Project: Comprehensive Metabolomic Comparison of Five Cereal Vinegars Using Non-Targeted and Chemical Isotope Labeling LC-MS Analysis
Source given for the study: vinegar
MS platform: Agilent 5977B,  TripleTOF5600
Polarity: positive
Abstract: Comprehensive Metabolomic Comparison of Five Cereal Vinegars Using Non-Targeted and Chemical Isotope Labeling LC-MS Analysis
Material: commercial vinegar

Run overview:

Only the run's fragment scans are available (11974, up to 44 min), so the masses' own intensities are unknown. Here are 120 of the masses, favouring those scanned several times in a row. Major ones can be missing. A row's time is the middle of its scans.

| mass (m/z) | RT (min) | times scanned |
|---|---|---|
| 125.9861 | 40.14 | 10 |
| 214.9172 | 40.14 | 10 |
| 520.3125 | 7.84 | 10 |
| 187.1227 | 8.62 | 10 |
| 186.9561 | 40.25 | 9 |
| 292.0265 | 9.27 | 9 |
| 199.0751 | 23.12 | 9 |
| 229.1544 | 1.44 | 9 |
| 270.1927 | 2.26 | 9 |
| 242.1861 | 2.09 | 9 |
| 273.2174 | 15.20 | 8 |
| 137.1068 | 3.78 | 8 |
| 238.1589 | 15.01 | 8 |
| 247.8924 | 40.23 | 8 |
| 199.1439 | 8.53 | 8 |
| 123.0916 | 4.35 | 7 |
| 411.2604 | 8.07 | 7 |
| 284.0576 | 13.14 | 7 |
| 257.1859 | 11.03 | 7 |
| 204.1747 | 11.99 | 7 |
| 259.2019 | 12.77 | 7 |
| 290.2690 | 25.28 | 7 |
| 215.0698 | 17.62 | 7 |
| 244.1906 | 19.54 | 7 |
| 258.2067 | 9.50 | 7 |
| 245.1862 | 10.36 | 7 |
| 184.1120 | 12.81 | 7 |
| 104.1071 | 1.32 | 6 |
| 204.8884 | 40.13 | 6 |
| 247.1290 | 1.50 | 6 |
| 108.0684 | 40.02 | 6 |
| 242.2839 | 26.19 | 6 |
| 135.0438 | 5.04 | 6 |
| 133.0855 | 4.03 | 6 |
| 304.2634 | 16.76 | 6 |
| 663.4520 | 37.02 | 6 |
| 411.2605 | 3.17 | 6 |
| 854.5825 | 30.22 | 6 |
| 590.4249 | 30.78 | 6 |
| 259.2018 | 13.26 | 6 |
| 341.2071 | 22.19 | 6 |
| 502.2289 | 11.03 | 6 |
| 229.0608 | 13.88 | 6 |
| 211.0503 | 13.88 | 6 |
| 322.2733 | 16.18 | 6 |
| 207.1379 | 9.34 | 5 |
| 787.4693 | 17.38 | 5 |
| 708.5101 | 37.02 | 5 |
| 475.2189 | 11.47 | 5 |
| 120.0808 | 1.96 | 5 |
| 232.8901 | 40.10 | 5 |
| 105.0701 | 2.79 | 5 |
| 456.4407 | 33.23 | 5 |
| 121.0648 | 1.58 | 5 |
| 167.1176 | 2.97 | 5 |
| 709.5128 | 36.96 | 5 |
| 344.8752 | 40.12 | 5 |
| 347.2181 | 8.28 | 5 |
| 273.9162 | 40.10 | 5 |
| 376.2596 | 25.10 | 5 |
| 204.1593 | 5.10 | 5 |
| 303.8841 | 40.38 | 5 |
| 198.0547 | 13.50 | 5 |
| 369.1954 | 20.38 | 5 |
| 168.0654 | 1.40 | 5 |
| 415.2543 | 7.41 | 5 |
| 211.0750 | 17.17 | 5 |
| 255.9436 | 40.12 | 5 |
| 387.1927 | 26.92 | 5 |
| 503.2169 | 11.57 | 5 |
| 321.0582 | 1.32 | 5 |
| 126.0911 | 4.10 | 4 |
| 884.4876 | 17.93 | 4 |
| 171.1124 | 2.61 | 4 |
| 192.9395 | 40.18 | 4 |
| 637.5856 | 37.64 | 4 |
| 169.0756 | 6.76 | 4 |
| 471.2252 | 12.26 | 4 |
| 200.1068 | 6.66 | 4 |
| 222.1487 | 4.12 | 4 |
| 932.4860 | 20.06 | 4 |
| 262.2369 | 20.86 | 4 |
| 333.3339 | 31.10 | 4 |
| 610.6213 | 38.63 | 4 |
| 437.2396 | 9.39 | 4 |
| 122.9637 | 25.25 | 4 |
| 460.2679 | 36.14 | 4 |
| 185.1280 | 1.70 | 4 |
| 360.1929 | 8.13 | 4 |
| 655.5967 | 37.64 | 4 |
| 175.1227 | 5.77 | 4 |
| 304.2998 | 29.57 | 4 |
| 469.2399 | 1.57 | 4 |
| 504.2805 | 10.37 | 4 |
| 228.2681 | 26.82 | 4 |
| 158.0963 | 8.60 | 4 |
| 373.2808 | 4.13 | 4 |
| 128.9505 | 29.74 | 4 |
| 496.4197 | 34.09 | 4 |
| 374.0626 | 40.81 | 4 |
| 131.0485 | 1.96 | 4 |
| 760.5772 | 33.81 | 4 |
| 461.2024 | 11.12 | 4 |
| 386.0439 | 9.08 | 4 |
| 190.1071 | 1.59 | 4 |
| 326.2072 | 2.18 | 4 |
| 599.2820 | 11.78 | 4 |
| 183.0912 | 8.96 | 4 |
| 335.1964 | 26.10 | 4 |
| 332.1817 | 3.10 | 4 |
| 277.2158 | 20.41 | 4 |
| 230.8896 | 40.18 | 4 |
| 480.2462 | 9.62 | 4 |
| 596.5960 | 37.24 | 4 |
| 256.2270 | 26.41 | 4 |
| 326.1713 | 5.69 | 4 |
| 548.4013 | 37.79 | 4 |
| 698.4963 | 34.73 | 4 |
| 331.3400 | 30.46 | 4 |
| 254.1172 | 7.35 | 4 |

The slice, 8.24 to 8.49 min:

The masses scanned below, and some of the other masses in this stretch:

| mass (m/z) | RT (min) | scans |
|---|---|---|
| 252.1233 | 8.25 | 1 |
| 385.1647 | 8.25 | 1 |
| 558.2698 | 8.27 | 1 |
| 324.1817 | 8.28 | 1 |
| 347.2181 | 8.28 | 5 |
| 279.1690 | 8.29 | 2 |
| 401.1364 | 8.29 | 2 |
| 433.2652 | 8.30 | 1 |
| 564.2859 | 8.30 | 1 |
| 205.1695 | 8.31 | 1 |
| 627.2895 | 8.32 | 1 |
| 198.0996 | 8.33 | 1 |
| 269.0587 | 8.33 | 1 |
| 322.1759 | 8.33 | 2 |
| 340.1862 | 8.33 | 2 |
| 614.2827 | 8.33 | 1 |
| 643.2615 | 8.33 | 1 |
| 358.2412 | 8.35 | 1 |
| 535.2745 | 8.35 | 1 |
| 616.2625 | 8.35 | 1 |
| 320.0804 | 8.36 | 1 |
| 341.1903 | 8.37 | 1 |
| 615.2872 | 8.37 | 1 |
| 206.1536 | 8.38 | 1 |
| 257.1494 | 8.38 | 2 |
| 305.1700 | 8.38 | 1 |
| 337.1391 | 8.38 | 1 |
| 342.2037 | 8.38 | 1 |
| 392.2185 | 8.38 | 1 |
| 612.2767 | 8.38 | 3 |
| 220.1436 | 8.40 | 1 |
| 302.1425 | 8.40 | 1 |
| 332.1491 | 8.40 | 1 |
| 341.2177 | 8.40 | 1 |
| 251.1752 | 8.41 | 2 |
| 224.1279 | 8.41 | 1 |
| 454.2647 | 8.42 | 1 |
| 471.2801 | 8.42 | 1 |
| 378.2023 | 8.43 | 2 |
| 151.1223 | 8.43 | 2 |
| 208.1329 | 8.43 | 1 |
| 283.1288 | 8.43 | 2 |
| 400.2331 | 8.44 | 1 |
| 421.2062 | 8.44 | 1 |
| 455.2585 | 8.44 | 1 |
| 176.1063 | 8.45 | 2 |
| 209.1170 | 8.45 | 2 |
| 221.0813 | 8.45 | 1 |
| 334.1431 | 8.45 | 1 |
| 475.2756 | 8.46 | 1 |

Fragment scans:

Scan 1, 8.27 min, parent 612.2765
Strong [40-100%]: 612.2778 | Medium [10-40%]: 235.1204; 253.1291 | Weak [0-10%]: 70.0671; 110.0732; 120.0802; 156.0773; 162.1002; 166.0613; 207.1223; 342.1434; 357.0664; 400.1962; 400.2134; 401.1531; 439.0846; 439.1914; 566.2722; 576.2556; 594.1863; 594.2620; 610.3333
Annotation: Ion C29H38N7O8+, likely [M+H]+ of C29H37N7O8; structure open. Confidence 0.97.
Fragment ions: 120.0802 C8H10N+; 156.0773 C6H10N3O2+; 166.0613 C7H8N3O2+; 207.1223 C9H19O5+; 439.1914 C18H27N6O7+; 566.2722 C28H36N7O6+ loss of CH2O2; 576.2556 C29H34N7O6+ loss of 2 H2O; 612.2778 C29H38N7O8+ (precursor)

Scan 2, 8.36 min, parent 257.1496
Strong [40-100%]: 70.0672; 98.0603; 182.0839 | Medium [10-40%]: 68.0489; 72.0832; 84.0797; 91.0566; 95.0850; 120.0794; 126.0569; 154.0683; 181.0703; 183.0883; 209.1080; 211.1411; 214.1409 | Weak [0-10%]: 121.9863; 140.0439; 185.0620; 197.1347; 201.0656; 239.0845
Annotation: Ion C12H21N2O4+, likely [M+H]+ of C12H20N2O4; structure open.

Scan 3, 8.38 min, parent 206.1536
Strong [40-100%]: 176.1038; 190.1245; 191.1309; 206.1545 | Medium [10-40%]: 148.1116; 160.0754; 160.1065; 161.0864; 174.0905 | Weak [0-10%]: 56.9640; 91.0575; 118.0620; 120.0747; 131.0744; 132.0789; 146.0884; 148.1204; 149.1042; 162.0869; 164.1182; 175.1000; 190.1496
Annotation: Ion C13H20NO+, likely [M+H]+ of C13H19NO; structure open.

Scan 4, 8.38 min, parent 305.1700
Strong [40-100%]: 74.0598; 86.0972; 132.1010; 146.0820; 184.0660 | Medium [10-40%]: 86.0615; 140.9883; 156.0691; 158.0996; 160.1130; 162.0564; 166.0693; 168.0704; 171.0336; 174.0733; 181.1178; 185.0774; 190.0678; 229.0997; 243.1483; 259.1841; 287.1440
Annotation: Best ion formula, uncertain: C13H25N2O6+. Confidence 0.54.
Fragment ions: 74.0598 C3H8NO+; 86.0972 C5H12N+; 132.1010 C6H14NO2+; 146.0820 C6H12NO3+; 156.0691 C10H8N2+•; 160.1130 C11H14N+; 181.1178 C6H17N2O4+; 185.0774 C4H13N2O6+

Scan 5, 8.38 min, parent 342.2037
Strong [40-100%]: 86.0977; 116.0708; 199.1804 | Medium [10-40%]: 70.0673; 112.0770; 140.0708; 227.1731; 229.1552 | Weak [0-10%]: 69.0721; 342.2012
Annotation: Best ion formula, uncertain: C16H28N3O5+. Confidence 0.73.
Fragment ions: 86.0977 C5H12N+; 116.0708 C5H10NO2+; 140.0708 C7H10NO2+; 199.1804 C11H23N2O+; 229.1552 C11H21N2O3+; 342.2012 C16H28N3O5+ (precursor)

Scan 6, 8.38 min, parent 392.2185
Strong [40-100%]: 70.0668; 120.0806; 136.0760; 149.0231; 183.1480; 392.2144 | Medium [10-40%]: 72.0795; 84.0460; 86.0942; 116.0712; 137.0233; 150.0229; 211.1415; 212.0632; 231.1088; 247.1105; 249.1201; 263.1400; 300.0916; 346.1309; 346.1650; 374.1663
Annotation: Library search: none. Formula: undetermined. Fragments with one fitting formula: 120.0806 C8H10N+, 116.0712 C5H10NO2+.

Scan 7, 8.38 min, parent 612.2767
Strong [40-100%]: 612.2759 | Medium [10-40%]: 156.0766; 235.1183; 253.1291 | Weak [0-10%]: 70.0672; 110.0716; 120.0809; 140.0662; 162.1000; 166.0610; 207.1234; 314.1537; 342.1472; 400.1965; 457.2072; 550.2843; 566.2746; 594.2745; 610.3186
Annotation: Ion C29H38N7O8+, likely [M+H]+ of C29H37N7O8; structure open. Confidence 0.99.
Fragment ions: 110.0716 C5H8N3+; 120.0809 C8H10N+; 156.0766 C6H10N3O2+; 166.0610 C7H8N3O2+; 566.2746 C28H36N7O6+ loss of CH2O2; 612.2759 C29H38N7O8+ (precursor)

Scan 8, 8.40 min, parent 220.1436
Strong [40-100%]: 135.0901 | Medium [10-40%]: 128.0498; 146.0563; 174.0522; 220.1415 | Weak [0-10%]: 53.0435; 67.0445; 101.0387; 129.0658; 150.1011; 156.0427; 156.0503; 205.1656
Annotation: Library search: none. Formula: undetermined. Fragments with one fitting formula: 101.0387 C8H5+.

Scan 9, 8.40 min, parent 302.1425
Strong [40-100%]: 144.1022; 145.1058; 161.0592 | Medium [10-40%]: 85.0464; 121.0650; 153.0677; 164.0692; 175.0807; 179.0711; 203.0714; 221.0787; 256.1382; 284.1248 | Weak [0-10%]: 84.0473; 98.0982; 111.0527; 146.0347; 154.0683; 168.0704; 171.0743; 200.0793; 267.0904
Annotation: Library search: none. Candidate ion formulas, none certain: C14H24NO4S+, score 0.29. Precursor loses CH2O2 to 256.1382.

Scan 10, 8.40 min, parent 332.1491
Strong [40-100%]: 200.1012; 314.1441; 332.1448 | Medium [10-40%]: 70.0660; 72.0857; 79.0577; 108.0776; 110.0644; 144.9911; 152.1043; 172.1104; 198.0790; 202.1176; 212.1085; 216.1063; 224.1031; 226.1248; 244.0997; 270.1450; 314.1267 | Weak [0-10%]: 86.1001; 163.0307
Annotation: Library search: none. Formula: undetermined. Fragments with one fitting formula: 70.0660 C4H8N+.

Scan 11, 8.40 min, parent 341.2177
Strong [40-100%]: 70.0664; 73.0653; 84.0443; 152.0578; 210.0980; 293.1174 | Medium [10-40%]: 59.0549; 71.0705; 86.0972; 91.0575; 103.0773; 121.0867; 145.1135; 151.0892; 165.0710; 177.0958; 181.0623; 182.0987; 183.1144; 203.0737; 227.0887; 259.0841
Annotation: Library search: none. Formula: undetermined. Fragments with one fitting formula: 121.0867 C5H13O3+, 86.0972 C5H12N+, 84.0443 C4H6NO+, 73.0653 C4H9O+, 70.0664 C4H8N+.

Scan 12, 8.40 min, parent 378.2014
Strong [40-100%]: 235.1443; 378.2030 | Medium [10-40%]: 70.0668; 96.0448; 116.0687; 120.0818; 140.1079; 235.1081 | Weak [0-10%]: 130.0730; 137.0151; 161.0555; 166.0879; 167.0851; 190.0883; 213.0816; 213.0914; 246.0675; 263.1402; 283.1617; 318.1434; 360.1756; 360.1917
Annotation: Ion C19H28N3O5+, likely [M+H]+ of C19H27N3O5; structure open. Confidence 0.88.
Chance of each structure for C19H27N3O5 [M+H]+: Tyr-Val-Pro, CC(C)C(NC(=O)C(N)Cc1ccc(O)cc1)C(=O)N1CCCC1C(=O)O (6%); Val-Tyr-Pro, CC(C)C(N)C(=O)NC(Cc1ccc(O)cc1)C(=O)N1CCCC1C(=O)O (4%); none of these (90%)
Fragment ions: 96.0448 C5H6NO+; 120.0818 C8H10N+; 140.1079 C8H14NO+; 161.0555 C5H9N2O4+; 167.0851 C13H11+; 213.0914 C14H13O2+; 235.1081 C12H15N2O3+; 235.1443 C13H19N2O2+; 263.1402 C14H19N2O3+; 318.1434 C16H20N3O4+ loss of C3H8O; 360.1917 C19H26N3O4+ loss of H2O; 378.2030 C19H28N3O5+ (precursor)

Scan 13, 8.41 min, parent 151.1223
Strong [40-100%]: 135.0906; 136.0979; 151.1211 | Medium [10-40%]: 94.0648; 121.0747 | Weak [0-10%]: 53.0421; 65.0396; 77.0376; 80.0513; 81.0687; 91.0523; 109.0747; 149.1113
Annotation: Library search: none. Formula: undetermined. Fragments with one fitting formula: 136.0979 C5H14NO3+, 94.0648 C6H8N+.

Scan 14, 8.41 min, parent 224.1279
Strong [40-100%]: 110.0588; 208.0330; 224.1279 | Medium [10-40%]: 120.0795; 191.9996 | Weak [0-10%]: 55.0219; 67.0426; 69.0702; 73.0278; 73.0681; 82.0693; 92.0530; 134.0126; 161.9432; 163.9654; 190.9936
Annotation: Best ion formula, uncertain: C12H18NO3+.

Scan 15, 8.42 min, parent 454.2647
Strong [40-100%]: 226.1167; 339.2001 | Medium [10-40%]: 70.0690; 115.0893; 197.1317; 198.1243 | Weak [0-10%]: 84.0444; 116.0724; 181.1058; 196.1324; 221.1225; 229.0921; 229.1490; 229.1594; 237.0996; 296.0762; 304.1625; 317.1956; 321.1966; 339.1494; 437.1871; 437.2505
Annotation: Ion C21H36N5O6+, likely [M+H]+ of C21H35N5O6; structure open. Confidence 0.96. Likely class: Polypeptides.
Chance of each structure for C21H35N5O6 [M+H]+: CCC(C)C(NC(=O)C(CCC(N)=O)NC(=O)C1CCCN1)C(=O)N1CCCC1C(=O)O (in silico) (6%); CC(C)CC(NC(=O)C(CCC(N)=O)NC(=O)C1CCCN1)C(=O)N1CCCC1C(=O)O (in silico) (6%); none of these (88%)
Fragment ions: 84.0444 C4H6NO+; 197.1317 C15H17+; 198.1243 C9H16N3O2+; 229.0921 C8H13N4O4+; 304.1625 C11H22N5O5+

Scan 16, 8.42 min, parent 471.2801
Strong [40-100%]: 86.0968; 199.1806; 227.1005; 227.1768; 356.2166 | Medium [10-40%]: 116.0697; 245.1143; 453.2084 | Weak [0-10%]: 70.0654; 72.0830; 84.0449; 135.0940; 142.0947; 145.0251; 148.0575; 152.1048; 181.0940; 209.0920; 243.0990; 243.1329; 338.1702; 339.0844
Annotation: Ion C22H39N4O7+, likely [M+H]+ of C22H38N4O7; structure open. Confidence 0.97.
Fragment ions: 70.0654 C4H8N+; 84.0449 C4H6NO+; 86.0968 C5H12N+; 145.0251 C4H5N2O4+; 181.0940 C4H13N4O4+; 199.1806 C11H23N2O+; 209.0920 C10H13N2O3+; 227.1768 C12H23N2O2+; 243.0990 C10H15N2O5+; 243.1329 C11H19N2O4+; 245.1143 C10H17N2O5+; 338.1702 C16H24N3O5+; 356.2166 C17H30N3O5+

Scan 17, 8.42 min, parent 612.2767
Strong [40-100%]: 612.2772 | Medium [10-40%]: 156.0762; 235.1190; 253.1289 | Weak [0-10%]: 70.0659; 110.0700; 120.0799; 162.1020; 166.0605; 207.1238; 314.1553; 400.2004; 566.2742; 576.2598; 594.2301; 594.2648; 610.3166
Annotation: Ion C29H38N7O8+, likely [M+H]+ of C29H37N7O8; structure open. Confidence 0.99.
Fragment ions: 70.0659 C4H8N+; 120.0799 C8H10N+; 156.0762 C6H10N3O2+; 162.1020 C9H12N3+; 166.0605 C7H8N3O2+; 566.2742 C28H36N7O6+ loss of CH2O2; 576.2598 C29H34N7O6+ loss of 2 H2O; 594.2648 C29H36N7O7+ loss of H2O; 612.2772 C29H38N7O8+ (precursor)

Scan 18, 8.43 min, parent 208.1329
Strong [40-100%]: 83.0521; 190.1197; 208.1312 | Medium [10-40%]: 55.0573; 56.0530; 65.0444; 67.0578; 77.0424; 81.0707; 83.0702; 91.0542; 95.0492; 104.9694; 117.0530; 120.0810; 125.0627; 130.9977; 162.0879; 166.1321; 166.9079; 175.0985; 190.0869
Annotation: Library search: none. Formula: undetermined. Fragments with one fitting formula: 120.0810 C8H10N+, 91.0542 C7H7+, 81.0707 C6H9+.

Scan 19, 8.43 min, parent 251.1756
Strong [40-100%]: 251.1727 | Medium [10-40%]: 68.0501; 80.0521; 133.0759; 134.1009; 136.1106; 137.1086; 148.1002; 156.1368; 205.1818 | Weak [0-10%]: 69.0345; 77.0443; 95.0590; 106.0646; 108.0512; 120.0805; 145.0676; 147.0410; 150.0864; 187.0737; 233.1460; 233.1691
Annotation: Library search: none. Formula: undetermined. Fragments with one fitting formula: 137.1086 C8H13N2+, 133.0759 C8H9N2+, 120.0805 C8H10N+, 69.0345 C4H5O+, 68.0501 C4H6N+.

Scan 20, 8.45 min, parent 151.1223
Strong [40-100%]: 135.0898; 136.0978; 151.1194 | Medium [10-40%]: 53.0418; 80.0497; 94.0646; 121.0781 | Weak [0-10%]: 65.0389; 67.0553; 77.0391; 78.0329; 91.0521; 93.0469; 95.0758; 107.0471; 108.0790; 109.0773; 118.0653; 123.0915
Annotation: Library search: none. Formula: undetermined. Fragments with one fitting formula: 136.0978 C5H14NO3+, 80.0497 C5H6N+, 77.0391 C6H5+.

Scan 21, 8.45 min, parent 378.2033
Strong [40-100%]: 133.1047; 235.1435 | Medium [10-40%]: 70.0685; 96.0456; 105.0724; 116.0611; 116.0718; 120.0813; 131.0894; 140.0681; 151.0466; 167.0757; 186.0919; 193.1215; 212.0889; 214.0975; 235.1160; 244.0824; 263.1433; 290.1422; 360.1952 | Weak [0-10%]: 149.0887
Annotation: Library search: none. Candidate ion formulas, none certain: C16H32N3O5S+, score 0.10. Precursor loses H2O to 360.1952. Fragments with one fitting formula: 120.0813 C8H10N+, 116.0718 C5H10NO2+, 96.0456 C5H6NO+.

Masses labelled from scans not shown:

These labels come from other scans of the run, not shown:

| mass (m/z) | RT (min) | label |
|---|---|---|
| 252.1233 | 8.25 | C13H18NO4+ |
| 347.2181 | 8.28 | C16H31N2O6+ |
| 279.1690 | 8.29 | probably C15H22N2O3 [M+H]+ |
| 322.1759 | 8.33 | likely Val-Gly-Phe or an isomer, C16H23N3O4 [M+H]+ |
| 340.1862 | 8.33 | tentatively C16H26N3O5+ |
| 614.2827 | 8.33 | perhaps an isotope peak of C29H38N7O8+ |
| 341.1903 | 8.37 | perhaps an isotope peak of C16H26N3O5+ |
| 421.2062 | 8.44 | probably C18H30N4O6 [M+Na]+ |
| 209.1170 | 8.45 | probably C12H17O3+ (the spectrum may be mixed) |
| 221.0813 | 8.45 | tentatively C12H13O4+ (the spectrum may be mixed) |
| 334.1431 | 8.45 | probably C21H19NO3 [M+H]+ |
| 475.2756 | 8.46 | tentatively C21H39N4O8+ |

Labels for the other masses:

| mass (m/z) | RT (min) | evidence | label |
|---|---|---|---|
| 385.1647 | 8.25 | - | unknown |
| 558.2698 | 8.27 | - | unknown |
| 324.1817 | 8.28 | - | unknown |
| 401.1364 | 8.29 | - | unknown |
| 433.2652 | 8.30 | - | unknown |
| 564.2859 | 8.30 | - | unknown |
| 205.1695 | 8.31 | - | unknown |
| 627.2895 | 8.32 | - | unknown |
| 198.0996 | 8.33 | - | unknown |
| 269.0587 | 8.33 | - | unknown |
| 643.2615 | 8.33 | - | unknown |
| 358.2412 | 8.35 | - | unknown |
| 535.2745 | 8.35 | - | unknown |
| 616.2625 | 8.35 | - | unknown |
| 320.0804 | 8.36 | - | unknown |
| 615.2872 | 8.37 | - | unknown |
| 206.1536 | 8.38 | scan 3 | probably C13H19NO [M+H]+ |
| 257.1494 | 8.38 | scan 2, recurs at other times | probably C12H20N2O4 [M+H]+ (perhaps background, or a peak's tail) |
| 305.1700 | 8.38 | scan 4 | tentatively C13H25N2O6+ |
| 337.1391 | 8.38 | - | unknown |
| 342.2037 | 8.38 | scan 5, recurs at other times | tentatively C16H28N3O5+ (perhaps background, or a peak's tail) |
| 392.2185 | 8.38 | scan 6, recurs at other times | unknown (perhaps background, or a peak's tail) |
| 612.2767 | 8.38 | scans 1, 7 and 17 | probably C29H37N7O8 [M+H]+ |
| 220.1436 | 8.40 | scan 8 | unknown |
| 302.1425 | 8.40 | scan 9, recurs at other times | unknown (perhaps background, or a peak's tail) |
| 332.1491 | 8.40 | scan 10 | unknown |
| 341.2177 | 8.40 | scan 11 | unknown |
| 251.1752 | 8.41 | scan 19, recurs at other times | unknown (perhaps background, or a peak's tail) |
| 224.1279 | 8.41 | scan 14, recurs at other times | tentatively C12H18NO3+ (perhaps background, or a peak's tail) |
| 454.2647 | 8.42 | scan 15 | probably C21H35N5O6 [M+H]+ |
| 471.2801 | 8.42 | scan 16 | probably C22H38N4O7 [M+H]+ |
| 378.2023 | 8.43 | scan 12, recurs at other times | probably C19H27N3O5 [M+H]+ (perhaps background, or a peak's tail) |
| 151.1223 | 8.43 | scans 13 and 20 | unknown |
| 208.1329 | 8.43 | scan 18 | unknown |
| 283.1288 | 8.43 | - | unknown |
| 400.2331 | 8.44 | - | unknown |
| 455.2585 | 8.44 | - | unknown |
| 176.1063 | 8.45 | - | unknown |